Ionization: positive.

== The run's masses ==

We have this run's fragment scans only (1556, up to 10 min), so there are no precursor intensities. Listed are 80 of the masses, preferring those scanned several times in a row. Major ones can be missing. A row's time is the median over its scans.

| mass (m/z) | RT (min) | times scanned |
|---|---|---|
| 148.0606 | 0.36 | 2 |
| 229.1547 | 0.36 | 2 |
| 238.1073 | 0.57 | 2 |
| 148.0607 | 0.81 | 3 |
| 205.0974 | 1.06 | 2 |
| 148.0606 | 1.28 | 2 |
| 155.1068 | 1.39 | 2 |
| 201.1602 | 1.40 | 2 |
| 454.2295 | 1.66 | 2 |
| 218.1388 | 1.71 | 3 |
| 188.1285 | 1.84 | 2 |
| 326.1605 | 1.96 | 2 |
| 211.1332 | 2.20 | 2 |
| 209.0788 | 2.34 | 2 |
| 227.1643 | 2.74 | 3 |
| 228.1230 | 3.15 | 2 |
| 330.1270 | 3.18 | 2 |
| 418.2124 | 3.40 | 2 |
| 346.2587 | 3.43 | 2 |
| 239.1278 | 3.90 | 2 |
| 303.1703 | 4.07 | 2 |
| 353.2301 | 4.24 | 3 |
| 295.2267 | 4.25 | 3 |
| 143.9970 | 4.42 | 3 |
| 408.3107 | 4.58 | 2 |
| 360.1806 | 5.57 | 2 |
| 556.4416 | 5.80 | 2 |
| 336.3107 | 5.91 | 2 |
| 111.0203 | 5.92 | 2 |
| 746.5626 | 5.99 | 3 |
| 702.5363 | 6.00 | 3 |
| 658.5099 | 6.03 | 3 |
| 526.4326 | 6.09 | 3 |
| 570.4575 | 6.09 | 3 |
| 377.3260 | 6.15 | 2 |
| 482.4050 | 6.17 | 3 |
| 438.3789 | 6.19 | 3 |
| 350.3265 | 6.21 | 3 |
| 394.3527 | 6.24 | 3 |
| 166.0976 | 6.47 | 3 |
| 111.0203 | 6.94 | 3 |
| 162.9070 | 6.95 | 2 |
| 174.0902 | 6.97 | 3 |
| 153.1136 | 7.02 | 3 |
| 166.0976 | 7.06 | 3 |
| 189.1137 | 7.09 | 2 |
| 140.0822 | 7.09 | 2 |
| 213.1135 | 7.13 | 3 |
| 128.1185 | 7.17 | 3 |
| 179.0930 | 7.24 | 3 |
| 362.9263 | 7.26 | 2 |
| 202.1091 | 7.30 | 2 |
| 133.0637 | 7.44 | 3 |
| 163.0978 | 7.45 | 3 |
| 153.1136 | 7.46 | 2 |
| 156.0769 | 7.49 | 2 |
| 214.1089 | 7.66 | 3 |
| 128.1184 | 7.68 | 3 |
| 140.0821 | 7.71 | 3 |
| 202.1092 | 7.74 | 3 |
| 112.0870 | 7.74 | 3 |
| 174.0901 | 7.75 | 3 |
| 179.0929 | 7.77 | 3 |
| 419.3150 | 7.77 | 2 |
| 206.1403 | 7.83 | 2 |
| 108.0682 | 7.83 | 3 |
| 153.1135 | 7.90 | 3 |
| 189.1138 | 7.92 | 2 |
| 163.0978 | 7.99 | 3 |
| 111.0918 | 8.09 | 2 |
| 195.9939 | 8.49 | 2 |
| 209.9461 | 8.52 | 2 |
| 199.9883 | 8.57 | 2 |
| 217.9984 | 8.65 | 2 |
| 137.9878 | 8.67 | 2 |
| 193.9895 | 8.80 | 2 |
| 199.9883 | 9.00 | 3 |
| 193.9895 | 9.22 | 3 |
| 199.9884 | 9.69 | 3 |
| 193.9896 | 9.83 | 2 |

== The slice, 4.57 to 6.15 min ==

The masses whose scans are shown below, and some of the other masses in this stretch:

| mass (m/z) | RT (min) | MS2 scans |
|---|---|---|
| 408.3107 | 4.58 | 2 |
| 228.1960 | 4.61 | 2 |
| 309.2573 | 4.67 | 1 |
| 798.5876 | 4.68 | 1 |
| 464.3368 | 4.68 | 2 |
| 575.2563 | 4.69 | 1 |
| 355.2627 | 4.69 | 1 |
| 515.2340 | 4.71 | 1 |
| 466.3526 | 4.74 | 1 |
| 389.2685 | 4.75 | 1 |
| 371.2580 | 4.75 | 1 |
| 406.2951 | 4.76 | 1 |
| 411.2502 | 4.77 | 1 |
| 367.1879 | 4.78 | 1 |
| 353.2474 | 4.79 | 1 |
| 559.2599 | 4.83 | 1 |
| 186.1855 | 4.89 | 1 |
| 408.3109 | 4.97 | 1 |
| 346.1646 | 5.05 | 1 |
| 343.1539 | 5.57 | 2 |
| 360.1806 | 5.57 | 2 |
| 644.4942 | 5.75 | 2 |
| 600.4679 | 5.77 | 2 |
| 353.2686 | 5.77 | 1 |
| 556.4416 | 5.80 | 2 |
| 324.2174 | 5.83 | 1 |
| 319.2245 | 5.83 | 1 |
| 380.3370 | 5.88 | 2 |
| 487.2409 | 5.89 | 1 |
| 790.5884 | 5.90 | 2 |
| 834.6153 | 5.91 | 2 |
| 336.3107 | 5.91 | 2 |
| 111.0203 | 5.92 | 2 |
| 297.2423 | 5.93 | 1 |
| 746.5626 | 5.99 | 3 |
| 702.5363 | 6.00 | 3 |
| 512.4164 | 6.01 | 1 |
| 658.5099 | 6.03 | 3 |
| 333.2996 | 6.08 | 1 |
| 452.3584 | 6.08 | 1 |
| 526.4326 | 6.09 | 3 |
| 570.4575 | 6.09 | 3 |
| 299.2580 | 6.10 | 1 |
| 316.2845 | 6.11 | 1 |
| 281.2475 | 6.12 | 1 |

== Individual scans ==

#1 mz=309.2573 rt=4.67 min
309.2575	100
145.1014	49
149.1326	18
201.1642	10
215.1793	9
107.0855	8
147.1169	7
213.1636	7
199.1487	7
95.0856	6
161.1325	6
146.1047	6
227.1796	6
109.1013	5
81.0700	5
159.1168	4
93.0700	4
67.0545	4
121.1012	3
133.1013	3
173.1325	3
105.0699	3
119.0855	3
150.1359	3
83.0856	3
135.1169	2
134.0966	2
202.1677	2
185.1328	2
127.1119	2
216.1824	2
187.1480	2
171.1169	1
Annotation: Ion formula C23H33+; adduct and structure open. May be an in-source fragment.
Assigned peaks: 309.2575 = C23H33+ precursor; 227.1796 = C17H23+ (C6H10 lost); 215.1793 = C16H23+ (C7H10 lost); 213.1636 = C16H21+ (C7H12 lost); 201.1642 = C15H21+ (C8H12 lost); 199.1487 = C15H19+ (C8H14 lost); 185.1328 = C14H17+ (C9H16 lost); 173.1325 = C13H17+ (C10H16 lost); 161.1325 = C12H17+ (C11H16 lost); 159.1168 = C12H15+ (C11H18 lost); 149.1326 = C11H17+ (C12H16 lost); 147.1169 = C11H15+ (C12H18 lost); 145.1014 = C11H13+ (C12H20 lost); 135.1169 = C10H15+ (C13H18 lost); 133.1013 = C10H13+ (C13H20 lost); 121.1012 = C9H13+ (C14H20 lost); 119.0855 = C9H11+ (C14H22 lost); 109.1013 = C8H13+; 107.0855 = C8H11+; 105.0699 = C8H9+; 95.0856 = C7H11+; 93.0700 = C7H9+; 83.0856 = C6H11+; 81.0700 = C6H9+; 67.0545 = C5H7+

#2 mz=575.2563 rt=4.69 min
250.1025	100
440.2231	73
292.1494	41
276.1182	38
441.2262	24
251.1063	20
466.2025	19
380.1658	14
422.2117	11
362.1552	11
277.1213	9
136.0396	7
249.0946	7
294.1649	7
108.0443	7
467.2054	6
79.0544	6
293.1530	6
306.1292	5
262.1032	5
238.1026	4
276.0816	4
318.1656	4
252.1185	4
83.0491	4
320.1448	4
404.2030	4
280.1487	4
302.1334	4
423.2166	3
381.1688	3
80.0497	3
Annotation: Tentative: para-Hydroxyatorvastatin (C33H35FN2O6, [M+H]+), CC(C)c1c(C(=O)Nc2ccc(O)cc2)c(-c2ccccc2)c(-c2ccc(F)cc2)n1CCC(O)CC(O)CC(=O)O, or a close isomer. The isomer ortho-Hydroxyatorvastatin (CC(C)c1c(C(=O)Nc2ccccc2O)c(-c2ccccc2)c(-c2ccc(F)cc2)n1CCC(O)CC(O)CC(=O)O) fits about as well.
Assigned peaks: 404.2030 = C26H27FNO2+ (C7H9NO4 lost); 320.1448 = C21H19FNO+; 318.1656 = C22H21FN+; 306.1292 = C20H17FNO+; 302.1334 = C21H17FN+; 294.1649 = C20H21FN+; 292.1494 = C20H19FN+; 276.1182 = C19H15FN+; 262.1032 = C18H13FN+; 252.1185 = C17H15FN+; 250.1025 = C17H13FN+; 238.1026 = C16H13FN+; 108.0443 = C6H6NO+; 83.0491 = C5H7O+; 79.0544 = C6H7+

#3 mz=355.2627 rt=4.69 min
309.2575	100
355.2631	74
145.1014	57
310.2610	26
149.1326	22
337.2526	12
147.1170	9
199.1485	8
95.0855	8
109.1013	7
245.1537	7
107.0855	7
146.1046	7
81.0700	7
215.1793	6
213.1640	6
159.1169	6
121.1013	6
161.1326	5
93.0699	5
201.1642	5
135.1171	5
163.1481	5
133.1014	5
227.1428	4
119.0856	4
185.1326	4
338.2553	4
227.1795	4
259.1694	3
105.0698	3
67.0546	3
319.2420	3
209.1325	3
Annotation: Ion formula C24H35O2+; adduct and structure open. May be an in-source fragment.
Assigned peaks: 355.2631 = C24H35O2+ precursor; 337.2526 = C24H33O+ (H2O lost); 309.2575 = C23H33+ (CH2O2 lost); 245.1537 = C16H21O2+ (C8H14 lost); 227.1428 = C16H19O+ (C8H16O lost); 215.1793 = C16H23+ (C8H12O2 lost); 213.1640 = C16H21+ (C8H14O2 lost); 201.1642 = C15H21+ (C9H14O2 lost); 199.1485 = C15H19+ (C9H16O2 lost); 163.1481 = C12H19+ (C12H16O2 lost); 161.1326 = C12H17+ (C12H18O2 lost); 159.1169 = C12H15+ (C12H20O2 lost); 149.1326 = C11H17+; 147.1170 = C11H15+; 145.1014 = C11H13+; 135.1171 = C10H15+; 133.1014 = C10H13+; 121.1013 = C9H13+; 109.1013 = C8H13+; 107.0855 = C8H11+; 95.0855 = C7H11+; 93.0699 = C7H9+; 81.0700 = C6H9+

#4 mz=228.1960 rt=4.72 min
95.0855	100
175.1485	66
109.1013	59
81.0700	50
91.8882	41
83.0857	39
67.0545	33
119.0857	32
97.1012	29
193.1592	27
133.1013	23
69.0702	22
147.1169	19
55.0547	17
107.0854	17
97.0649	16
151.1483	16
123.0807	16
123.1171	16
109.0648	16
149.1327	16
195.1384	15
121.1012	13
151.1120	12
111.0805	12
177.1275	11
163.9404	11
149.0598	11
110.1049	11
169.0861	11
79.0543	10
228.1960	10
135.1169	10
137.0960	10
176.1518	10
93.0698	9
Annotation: Ion formula C13H26NO2+; adduct and structure open. Class: Fatty Acyls.
Assigned peaks: 228.1960 = C13H26NO2+ precursor; 193.1592 = C13H21O+ (H2O + NH3 lost); 175.1485 = C13H19+ (2 H2O + NH3 lost); 151.1483 = C11H19+ (C2H7NO2 lost); 151.1120 = C10H15O+; 149.1327 = C11H17+; 147.1169 = C11H15+; 135.1169 = C10H15+; 133.1013 = C10H13+; 123.1171 = C9H15+ (C4H11NO2 lost); 123.0807 = C8H11O+; 121.1012 = C9H13+; 119.0857 = C9H11+; 111.0805 = C7H11O+ (C6H15NO lost); 109.1013 = C8H13+ (C5H13NO2 lost); 109.0648 = C7H9O+; 107.0854 = C8H11+; 97.1012 = C7H13+ (C6H13NO2 lost); 97.0649 = C6H9O+ (C7H17NO lost); 95.0855 = C7H11+ (C6H15NO2 lost); 93.0698 = C7H9+; 83.0857 = C6H11+ (C7H15NO2 lost); 81.0700 = C6H9+ (C7H17NO2 lost); 79.0543 = C6H7+; 69.0702 = C5H9+ (C8H17NO2 lost); 67.0545 = C5H7+ (C8H19NO2 lost); 55.0547 = C4H7+ (C9H19NO2 lost)

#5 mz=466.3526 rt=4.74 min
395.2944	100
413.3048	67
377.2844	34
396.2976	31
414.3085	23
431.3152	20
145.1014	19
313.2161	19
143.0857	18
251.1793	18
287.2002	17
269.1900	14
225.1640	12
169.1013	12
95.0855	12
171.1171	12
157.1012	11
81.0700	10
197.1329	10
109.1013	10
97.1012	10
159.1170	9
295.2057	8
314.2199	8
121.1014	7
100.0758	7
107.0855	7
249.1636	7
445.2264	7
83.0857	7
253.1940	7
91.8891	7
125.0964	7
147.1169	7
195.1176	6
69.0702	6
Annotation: Likely formula C27H44O5 ([M+NH4]+, ion C27H48NO5+). Class: Steroids and steroid derivatives.
Assigned peaks: 431.3152 = C27H43O4+ (H2O + NH3 lost); 413.3048 = C27H41O3+ (2 H2O + NH3 lost); 395.2944 = C27H39O2+; 377.2844 = C27H37O+; 251.1793 = C19H23+; 249.1636 = C19H21+; 225.1640 = C17H21+; 197.1329 = C15H17+; 195.1176 = C15H15+; 171.1171 = C13H15+; 169.1013 = C13H13+; 159.1170 = C12H15+; 157.1012 = C12H13+; 147.1169 = C11H15+; 145.1014 = C11H13+; 143.0857 = C11H11+; 125.0964 = C8H13O+; 121.1014 = C9H13+; 109.1013 = C8H13+; 107.0855 = C8H11+; 97.1012 = C7H13+; 95.0855 = C7H11+; 83.0857 = C6H11+; 81.0700 = C6H9+; 69.0702 = C5H9+
Candidates for C27H44O5 [M+NH4]+, with the chance of each: 3alpha,12alpha-Dihydroxy-7-oxo-5beta-cholestan-26-oic acid, CC(CCCC(C)C1CCC2C3C(=O)CC4CC(O)CCC4(C)C3CC(O)C12C)C(=O)O: 15%; CC1(C)CCC(C(C)(O)C2CCC3(O)C4=CCC5CC(O)C(O)CC5(C)C4CCC23C)O1: 4%; something else: 81%

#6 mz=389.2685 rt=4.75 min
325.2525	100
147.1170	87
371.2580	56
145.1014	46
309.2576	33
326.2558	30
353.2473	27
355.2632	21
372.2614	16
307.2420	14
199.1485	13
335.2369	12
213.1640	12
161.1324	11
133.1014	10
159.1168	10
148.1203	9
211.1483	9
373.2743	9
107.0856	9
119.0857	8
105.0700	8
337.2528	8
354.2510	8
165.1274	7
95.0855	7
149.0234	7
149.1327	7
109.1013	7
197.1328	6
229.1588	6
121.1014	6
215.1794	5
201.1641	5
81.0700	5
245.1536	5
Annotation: Ion formula C24H37O4+; adduct and structure open.
Assigned peaks: 371.2580 = C24H35O3+ (H2O lost); 353.2473 = C24H33O2+ (2 H2O lost); 335.2369 = C24H31O+ (3 H2O lost); 325.2525 = C23H33O+ (CH2O2 + H2O lost); 309.2576 = C23H33+ (CH4O4 lost); 307.2420 = C23H31+; 245.1536 = C16H21O2+ (C8H16O2 lost); 229.1588 = C16H21O+ (C8H16O3 lost); 215.1794 = C16H23+ (C8H14O4 lost); 213.1640 = C16H21+ (C8H16O4 lost); 211.1483 = C16H19+ (C8H18O4 lost); 201.1641 = C15H21+ (C9H16O4 lost); 199.1485 = C15H19+ (C9H18O4 lost); 197.1328 = C15H17+ (C9H20O4 lost); 165.1274 = C11H17O+; 161.1324 = C12H17+; 159.1168 = C12H15+; 149.1327 = C11H17+; 149.0234 = C8H5O3+; 147.1170 = C11H15+; 145.1014 = C11H13+; 133.1014 = C10H13+; 121.1014 = C9H13+; 119.0857 = C9H11+; 109.1013 = C8H13+; 107.0856 = C8H11+; 105.0700 = C8H9+; 95.0855 = C7H11+; 81.0700 = C6H9+

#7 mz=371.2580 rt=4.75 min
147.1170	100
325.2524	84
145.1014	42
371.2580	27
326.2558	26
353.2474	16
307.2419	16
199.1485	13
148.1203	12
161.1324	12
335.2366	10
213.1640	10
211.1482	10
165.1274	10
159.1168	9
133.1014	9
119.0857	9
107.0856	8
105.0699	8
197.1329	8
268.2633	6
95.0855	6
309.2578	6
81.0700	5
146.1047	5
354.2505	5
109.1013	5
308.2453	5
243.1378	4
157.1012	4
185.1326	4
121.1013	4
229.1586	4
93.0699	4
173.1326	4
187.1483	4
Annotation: Ion formula C24H35O3+; adduct and structure open. May be an in-source fragment.
Assigned peaks: 371.2580 = C24H35O3+ precursor; 353.2474 = C24H33O2+ (H2O lost); 335.2366 = C24H31O+ (2 H2O lost); 325.2524 = C23H33O+ (CH2O2 lost); 309.2578 = C23H33+ (CH2O3 lost); 307.2419 = C23H31+ (CH2O2 + H2O lost); 243.1378 = C16H19O2+ (C8H16O lost); 213.1640 = C16H21+ (C8H14O3 lost); 211.1482 = C16H19+ (C8H16O3 lost); 199.1485 = C15H19+ (C9H16O3 lost); 197.1329 = C15H17+ (C9H18O3 lost); 185.1326 = C14H17+ (C10H18O3 lost); 165.1274 = C11H17O+; 161.1324 = C12H17+; 159.1168 = C12H15+; 157.1012 = C12H13+; 147.1170 = C11H15+; 145.1014 = C11H13+; 133.1014 = C10H13+; 119.0857 = C9H11+; 109.1013 = C8H13+; 107.0856 = C8H11+; 105.0699 = C8H9+; 95.0855 = C7H11+; 81.0700 = C6H9+

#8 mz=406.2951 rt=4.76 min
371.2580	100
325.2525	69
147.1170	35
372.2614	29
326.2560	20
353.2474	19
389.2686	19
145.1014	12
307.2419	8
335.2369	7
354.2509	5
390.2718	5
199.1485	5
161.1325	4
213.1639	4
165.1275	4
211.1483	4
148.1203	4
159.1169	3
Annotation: Likely formula C24H36O4 ([M+NH4]+, ion C24H40NO4+). Class: Steroids and steroid derivatives.
Assigned peaks: 389.2686 = C24H37O4+ (NH3 lost); 371.2580 = C24H35O3+ (H2O + NH3 lost); 353.2474 = C24H33O2+ (2 H2O + NH3 lost); 335.2369 = C24H31O+; 325.2525 = C23H33O+; 307.2419 = C23H31+; 213.1639 = C16H21+ (C8H19NO4 lost); 211.1483 = C16H19+; 199.1485 = C15H19+; 165.1275 = C11H17O+; 161.1325 = C12H17+; 147.1170 = C11H15+; 145.1014 = C11H13+
Candidates for C24H36O4 [M+NH4]+, with the chance of each: 3,12-Diketocholanic acid, CC(CCC(=O)O)C1CCC2C3CCC4CC(=O)CCC4(C)C3CC(=O)C12C: 45%; 3,7-Diketocholanic acid, CC(CCC(=O)O)C1CCC2C3C(=O)CC4CC(=O)CCC4(C)C3CCC12C: 7%; something else: 48%

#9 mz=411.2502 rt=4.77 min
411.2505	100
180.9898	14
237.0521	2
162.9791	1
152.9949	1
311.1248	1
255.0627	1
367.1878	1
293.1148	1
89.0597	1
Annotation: Appears at about the same time as scan 8, and the two masses fit one molecule, C24H36O4, as [M+NH4]+ there and [M+Na]+ here. The ion is then C24H36NaO4+.
Assigned peaks: 411.2505 = C24H36NaO4+ precursor; 367.1878 = C21H28NaO4+ (C3H8 lost); 311.1248 = C17H20NaO4+ (C7H16 lost); 255.0627 = C13H12NaO4+ (C11H24 lost)

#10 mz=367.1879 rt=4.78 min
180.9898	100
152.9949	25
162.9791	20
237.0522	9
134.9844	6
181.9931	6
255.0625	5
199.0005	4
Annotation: Likely formula C16H31O7P ([M+H]+, ion C16H32O7P+). Class: Organic phosphonic acids and derivatives.
Assigned peaks: 255.0625 = C8H16O7P+ (C8H16 lost); 237.0522 = C8H14O6P+ (C8H18O lost); 180.9898 = C4H6O6P+ (C12H26O lost); 162.9791 = C4H4O5P+; 152.9949 = C3H6O5P+; 134.9844 = C3H4O4P+
Candidates for C16H31O7P [M+H]+, with the chance of each: CCCCOC(=O)CC(C(=O)O)P(=O)(OCCCC)OCCCC (in silico): 7%; CCCCOC(=O)CC(C(=O)OCCCC)P(=O)(OCC)OCC (in silico): 5%; something else: 88%

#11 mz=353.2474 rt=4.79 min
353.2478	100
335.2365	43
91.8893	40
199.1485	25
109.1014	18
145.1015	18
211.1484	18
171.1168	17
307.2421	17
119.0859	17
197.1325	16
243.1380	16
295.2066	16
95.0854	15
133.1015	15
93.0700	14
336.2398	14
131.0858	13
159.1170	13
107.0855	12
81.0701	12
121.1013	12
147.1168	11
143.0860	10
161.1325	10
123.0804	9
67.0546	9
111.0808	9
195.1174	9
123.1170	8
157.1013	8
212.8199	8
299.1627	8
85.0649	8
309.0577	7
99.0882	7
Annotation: Ion formula C24H33O2+; adduct and structure open. May be an in-source fragment.
Assigned peaks: 353.2478 = C24H33O2+ precursor; 335.2365 = C24H31O+ (H2O lost); 307.2421 = C23H31+ (CH2O2 lost); 295.2066 = C21H27O+ (C3H6O lost); 243.1380 = C16H19O2+ (C8H14 lost); 211.1484 = C16H19+ (C8H14O2 lost); 199.1485 = C15H19+ (C9H14O2 lost); 197.1325 = C15H17+ (C9H16O2 lost); 195.1174 = C15H15+ (C9H18O2 lost); 171.1168 = C13H15+ (C11H18O2 lost); 161.1325 = C12H17+ (C12H16O2 lost); 159.1170 = C12H15+ (C12H18O2 lost); 157.1013 = C12H13+ (C12H20O2 lost); 147.1168 = C11H15+; 145.1015 = C11H13+; 143.0860 = C11H11+; 133.1015 = C10H13+; 131.0858 = C10H11+; 123.1170 = C9H15+; 123.0804 = C8H11O+; 121.1013 = C9H13+; 119.0859 = C9H11+; 111.0808 = C7H11O+; 109.1014 = C8H13+; 107.0855 = C8H11+; 95.0854 = C7H11+; 93.0700 = C7H9+; 85.0649 = C5H9O+; 81.0701 = C6H9+; 67.0546 = C5H7+

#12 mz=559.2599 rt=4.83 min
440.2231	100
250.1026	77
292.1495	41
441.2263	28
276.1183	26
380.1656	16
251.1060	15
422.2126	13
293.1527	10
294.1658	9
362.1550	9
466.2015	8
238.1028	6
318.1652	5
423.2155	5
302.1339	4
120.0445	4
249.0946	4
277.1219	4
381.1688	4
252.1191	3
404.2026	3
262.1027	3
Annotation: Likely formula C33H35FN2O5 ([M+H]+, ion C33H36FN2O5+). Class: Pyrroles.
Assigned peaks: 318.1652 = C22H21FN+; 302.1339 = C21H17FN+; 294.1658 = C20H21FN+; 292.1495 = C20H19FN+; 276.1183 = C19H15FN+; 250.1026 = C17H13FN+; 238.1028 = C16H13FN+; 120.0445 = C7H6NO+

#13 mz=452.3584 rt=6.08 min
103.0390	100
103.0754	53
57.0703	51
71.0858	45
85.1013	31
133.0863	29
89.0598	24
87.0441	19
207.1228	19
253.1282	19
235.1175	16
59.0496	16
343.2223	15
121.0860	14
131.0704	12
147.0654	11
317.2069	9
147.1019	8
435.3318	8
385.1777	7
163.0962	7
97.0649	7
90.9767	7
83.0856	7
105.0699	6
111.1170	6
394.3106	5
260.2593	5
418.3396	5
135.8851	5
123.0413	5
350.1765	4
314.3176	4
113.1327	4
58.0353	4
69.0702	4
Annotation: Likely formula C23H46O7 ([M+NH4]+, ion C23H50NO7+). Class: Carboxylic acids and derivatives.
Assigned peaks: 435.3318 = C23H47O7+ (NH3 lost); 260.2593 = C15H34NO2+ (C8H16O5 lost); 253.1282 = C10H21O7+ (C13H29N lost); 235.1175 = C10H19O6+; 207.1228 = C9H19O5+; 163.0962 = C7H15O4+; 147.1019 = C7H15O3+; 147.0654 = C6H11O4+; 133.0863 = C6H13O3+; 131.0704 = C6H11O3+; 121.0860 = C5H13O3+; 113.1327 = C8H17+; 111.1170 = C8H15+; 105.0699 = C8H9+; 103.0754 = C5H11O2+; 103.0390 = C4H7O3+; 97.0649 = C6H9O+; 89.0598 = C4H9O2+; 87.0441 = C4H7O2+; 85.1013 = C6H13+; 83.0856 = C6H11+; 71.0858 = C5H11+; 59.0496 = C3H7O+; 57.0703 = C4H9+

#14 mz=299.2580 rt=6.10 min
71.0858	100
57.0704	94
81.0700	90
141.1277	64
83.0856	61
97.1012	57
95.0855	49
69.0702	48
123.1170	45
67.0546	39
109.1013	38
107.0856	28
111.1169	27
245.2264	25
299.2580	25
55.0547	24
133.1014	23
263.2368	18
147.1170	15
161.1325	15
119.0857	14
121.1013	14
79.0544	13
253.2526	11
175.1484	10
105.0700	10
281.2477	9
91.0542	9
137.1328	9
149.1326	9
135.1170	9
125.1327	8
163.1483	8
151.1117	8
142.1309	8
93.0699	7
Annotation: Ion formula C18H35O3+; adduct and structure open. Class: Fatty Acyls.
Assigned peaks: 299.2580 = C18H35O3+ precursor; 281.2477 = C18H33O2+ (H2O lost); 263.2368 = C18H31O+ (2 H2O lost); 253.2526 = C17H33O+ (CH2O2 lost); 245.2264 = C18H29+ (3 H2O lost); 163.1483 = C12H19+; 161.1325 = C12H17+; 151.1117 = C10H15O+; 149.1326 = C11H17+; 147.1170 = C11H15+; 141.1277 = C9H17O+ (C9H18O2 lost); 137.1328 = C10H17+ (C8H18O3 lost); 135.1170 = C10H15+; 133.1014 = C10H13+; 125.1327 = C9H17+ (C9H18O3 lost); 123.1170 = C9H15+ (C9H20O3 lost); 121.1013 = C9H13+; 119.0857 = C9H11+; 111.1169 = C8H15+ (C10H20O3 lost); 109.1013 = C8H13+ (C10H22O3 lost); 107.0856 = C8H11+; 105.0700 = C8H9+; 97.1012 = C7H13+; 95.0855 = C7H11+; 93.0699 = C7H9+; 91.0542 = C7H7+; 83.0856 = C6H11+; 81.0700 = C6H9+; 79.0544 = C6H7+; 71.0858 = C5H11+; 69.0702 = C5H9+; 67.0546 = C5H7+; 57.0704 = C4H9+; 55.0547 = C4H7+

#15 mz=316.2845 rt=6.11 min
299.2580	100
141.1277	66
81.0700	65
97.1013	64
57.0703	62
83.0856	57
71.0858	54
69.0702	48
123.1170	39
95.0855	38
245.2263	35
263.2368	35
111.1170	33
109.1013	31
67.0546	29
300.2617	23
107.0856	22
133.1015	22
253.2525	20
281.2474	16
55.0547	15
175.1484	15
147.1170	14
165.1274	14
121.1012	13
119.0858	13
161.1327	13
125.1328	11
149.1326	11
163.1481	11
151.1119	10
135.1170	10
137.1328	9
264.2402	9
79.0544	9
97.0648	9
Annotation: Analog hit: Neodihydroprotolichesterinic acid | CC1C(=O)OC(CCCCCCCCCC(C)(C)C)C1C(=O)O | [M+NH4]+ | delta -27.9949 | -CO. 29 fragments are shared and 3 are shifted. So [M+NH4]+ of C18H34O3. Treat the relationship as a lead only.
Assigned peaks: 299.2580 = C18H35O3+ (NH3 lost); 281.2474 = C18H33O2+ (H2O + NH3 lost); 263.2368 = C18H31O+ (2 H2O + NH3 lost); 253.2525 = C17H33O+ (CH5NO2 lost); 245.2263 = C18H29+; 163.1481 = C12H19+; 161.1327 = C12H17+; 151.1119 = C10H15O+; 149.1326 = C11H17+; 147.1170 = C11H15+; 137.1328 = C10H17+; 135.1170 = C10H15+; 133.1015 = C10H13+; 123.1170 = C9H15+; 121.1012 = C9H13+; 119.0858 = C9H11+; 111.1170 = C8H15+; 109.1013 = C8H13+; 107.0856 = C8H11+; 97.1013 = C7H13+; 95.0855 = C7H11+; 83.0856 = C6H11+; 81.0700 = C6H9+; 71.0858 = C5H11+; 69.0702 = C5H9+; 67.0546 = C5H7+; 57.0703 = C4H9+; 55.0547 = C4H7+

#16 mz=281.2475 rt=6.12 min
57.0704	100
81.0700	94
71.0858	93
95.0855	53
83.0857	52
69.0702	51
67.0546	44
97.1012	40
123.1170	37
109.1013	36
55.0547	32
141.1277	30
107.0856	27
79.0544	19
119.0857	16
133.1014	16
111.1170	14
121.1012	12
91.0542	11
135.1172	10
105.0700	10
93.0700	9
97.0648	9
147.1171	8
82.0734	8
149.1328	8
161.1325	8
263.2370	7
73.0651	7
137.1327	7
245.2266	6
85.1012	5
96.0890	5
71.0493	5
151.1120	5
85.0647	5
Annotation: Comes out with scan 15, and together they fit one molecule, C18H34O3, as [M+NH4]+ there and [M+H-H2O]+ here. So this ion is probably C18H33O2+.
Assigned peaks: 263.2370 = C18H31O+ (H2O lost); 245.2266 = C18H29+ (2 H2O lost); 151.1120 = C10H15O+ (C8H18O lost); 149.1328 = C11H17+ (C7H16O2 lost); 147.1171 = C11H15+; 141.1277 = C9H17O+ (C9H16O lost); 137.1327 = C10H17+ (C8H16O2 lost); 135.1172 = C10H15+ (C8H18O2 lost); 133.1014 = C10H13+; 123.1170 = C9H15+ (C9H18O2 lost); 121.1012 = C9H13+ (C9H20O2 lost); 119.0857 = C9H11+; 111.1170 = C8H15+ (C10H18O2 lost); 109.1013 = C8H13+ (C10H20O2 lost); 107.0856 = C8H11+ (C10H22O2 lost); 105.0700 = C8H9+; 97.1012 = C7H13+ (C11H20O2 lost); 97.0648 = C6H9O+ (C12H24O lost); 95.0855 = C7H11+ (C11H22O2 lost); 93.0700 = C7H9+ (C11H24O2 lost); 91.0542 = C7H7+; 85.1012 = C6H13+ (C12H20O2 lost); 85.0647 = C5H9O+ (C13H24O lost); 83.0857 = C6H11+ (C12H22O2 lost); 81.0700 = C6H9+; 79.0544 = C6H7+; 73.0651 = C4H9O+; 71.0858 = C5H11+; 71.0493 = C4H7O+; 69.0702 = C5H9+; 67.0546 = C5H7+; 57.0704 = C4H9+; 55.0547 = C4H7+

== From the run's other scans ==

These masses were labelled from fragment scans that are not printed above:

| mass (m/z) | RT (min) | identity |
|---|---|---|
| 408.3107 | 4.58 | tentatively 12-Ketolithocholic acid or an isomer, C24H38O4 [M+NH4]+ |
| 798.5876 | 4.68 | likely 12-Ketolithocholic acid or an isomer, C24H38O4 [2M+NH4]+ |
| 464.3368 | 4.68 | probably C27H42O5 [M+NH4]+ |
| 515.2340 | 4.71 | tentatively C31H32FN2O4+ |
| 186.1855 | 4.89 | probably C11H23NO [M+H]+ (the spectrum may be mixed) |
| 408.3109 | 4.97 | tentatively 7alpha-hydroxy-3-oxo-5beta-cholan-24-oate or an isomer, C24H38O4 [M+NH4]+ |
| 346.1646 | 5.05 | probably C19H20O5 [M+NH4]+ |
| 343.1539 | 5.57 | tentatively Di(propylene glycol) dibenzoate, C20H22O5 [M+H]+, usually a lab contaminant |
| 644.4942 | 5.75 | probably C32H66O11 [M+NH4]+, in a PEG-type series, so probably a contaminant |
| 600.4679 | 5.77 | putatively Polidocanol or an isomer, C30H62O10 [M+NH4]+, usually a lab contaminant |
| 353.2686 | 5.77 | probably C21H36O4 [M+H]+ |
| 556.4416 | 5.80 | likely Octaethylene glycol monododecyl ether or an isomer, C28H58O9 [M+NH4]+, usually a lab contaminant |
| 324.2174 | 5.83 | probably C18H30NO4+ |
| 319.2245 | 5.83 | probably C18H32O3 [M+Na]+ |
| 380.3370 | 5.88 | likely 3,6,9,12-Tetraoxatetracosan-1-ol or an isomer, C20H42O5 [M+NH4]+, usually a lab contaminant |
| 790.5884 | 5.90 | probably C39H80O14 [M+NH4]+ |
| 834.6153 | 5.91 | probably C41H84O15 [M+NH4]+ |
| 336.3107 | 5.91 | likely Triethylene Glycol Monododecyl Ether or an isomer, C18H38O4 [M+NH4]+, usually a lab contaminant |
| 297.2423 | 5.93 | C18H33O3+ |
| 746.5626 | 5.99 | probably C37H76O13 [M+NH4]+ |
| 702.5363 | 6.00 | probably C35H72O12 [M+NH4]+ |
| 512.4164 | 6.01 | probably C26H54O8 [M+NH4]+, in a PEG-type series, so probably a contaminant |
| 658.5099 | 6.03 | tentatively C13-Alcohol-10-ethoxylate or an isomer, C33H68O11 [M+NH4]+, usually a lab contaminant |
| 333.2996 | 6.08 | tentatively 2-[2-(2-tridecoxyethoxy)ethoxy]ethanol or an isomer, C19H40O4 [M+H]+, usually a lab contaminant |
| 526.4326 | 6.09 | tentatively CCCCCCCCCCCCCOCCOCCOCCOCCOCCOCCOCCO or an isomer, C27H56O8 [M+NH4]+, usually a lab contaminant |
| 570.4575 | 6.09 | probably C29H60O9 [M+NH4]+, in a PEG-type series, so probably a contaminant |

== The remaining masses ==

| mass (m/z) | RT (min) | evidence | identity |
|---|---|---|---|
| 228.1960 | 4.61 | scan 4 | C13H26NO2+ |
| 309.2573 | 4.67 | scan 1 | probably C23H33+ |
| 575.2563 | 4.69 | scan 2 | tentatively para-Hydroxyatorvastatin or an isomer, C33H35FN2O6 [M+H]+ |
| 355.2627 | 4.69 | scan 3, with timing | probably [M+H-2H2O]+ of the molecule that gives 798.5876 (likely 12-Ketolithocholic acid or an isomer) |
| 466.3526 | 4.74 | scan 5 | probably C27H44O5 [M+NH4]+ |
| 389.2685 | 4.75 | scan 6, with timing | probably [M+H]+ of the molecule that gives 406.2951 (C24H36O4) |
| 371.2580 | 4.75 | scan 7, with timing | probably [M+H-H2O]+ of the molecule that gives 406.2951 (C24H36O4) |
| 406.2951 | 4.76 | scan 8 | probably C24H36O4 [M+NH4]+ |
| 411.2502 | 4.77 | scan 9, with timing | probably [M+Na]+ of the molecule that gives 406.2951 (C24H36O4) |
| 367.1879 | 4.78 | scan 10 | probably C16H31O7P [M+H]+ |
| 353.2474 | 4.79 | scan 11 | C24H33O2+ |
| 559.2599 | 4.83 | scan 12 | probably C33H35FN2O5 [M+H]+ |
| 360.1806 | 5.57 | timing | probably [M+NH4]+ of the molecule that gives 343.1539 (tentatively Di(propylene glycol) dibenzoate), usually a lab contaminant |
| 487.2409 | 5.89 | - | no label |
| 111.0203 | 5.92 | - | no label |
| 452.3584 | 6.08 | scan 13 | probably C23H46O7 [M+NH4]+ |
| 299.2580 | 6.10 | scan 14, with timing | probably [M+H]+ of the molecule that gives 316.2845 (C18H34O3) |
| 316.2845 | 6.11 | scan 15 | probably C18H34O3 [M+NH4]+ |
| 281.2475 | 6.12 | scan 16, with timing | probably [M+H-H2O]+ of the molecule that gives 316.2845 (C18H34O3) |

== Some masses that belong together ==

- At 4.68 min, 2 masses probably come from one molecule, likely 12-Ketolithocholic acid or an isomer (C24H38O4): 798.5876 [2M+NH4]+ and 355.2627 [M+H-2H2O]+.
- At 4.76 min, 4 masses probably come from one molecule, C24H36O4: 406.2951 [M+NH4]+, 389.2685 [M+H]+, 411.2502 [M+Na]+ and 371.2580 [M+H-H2O]+.
- At 5.57 min, 2 masses probably come from one molecule, tentatively Di(propylene glycol) dibenzoate (C20H22O5), usually a lab contaminant: 343.1539 [M+H]+ and 360.1806 [M+NH4]+.
- At 6.11 min, 3 masses probably come from one molecule, C18H34O3: 316.2845 [M+NH4]+, 299.2580 [M+H]+ and 281.2475 [M+H-H2O]+.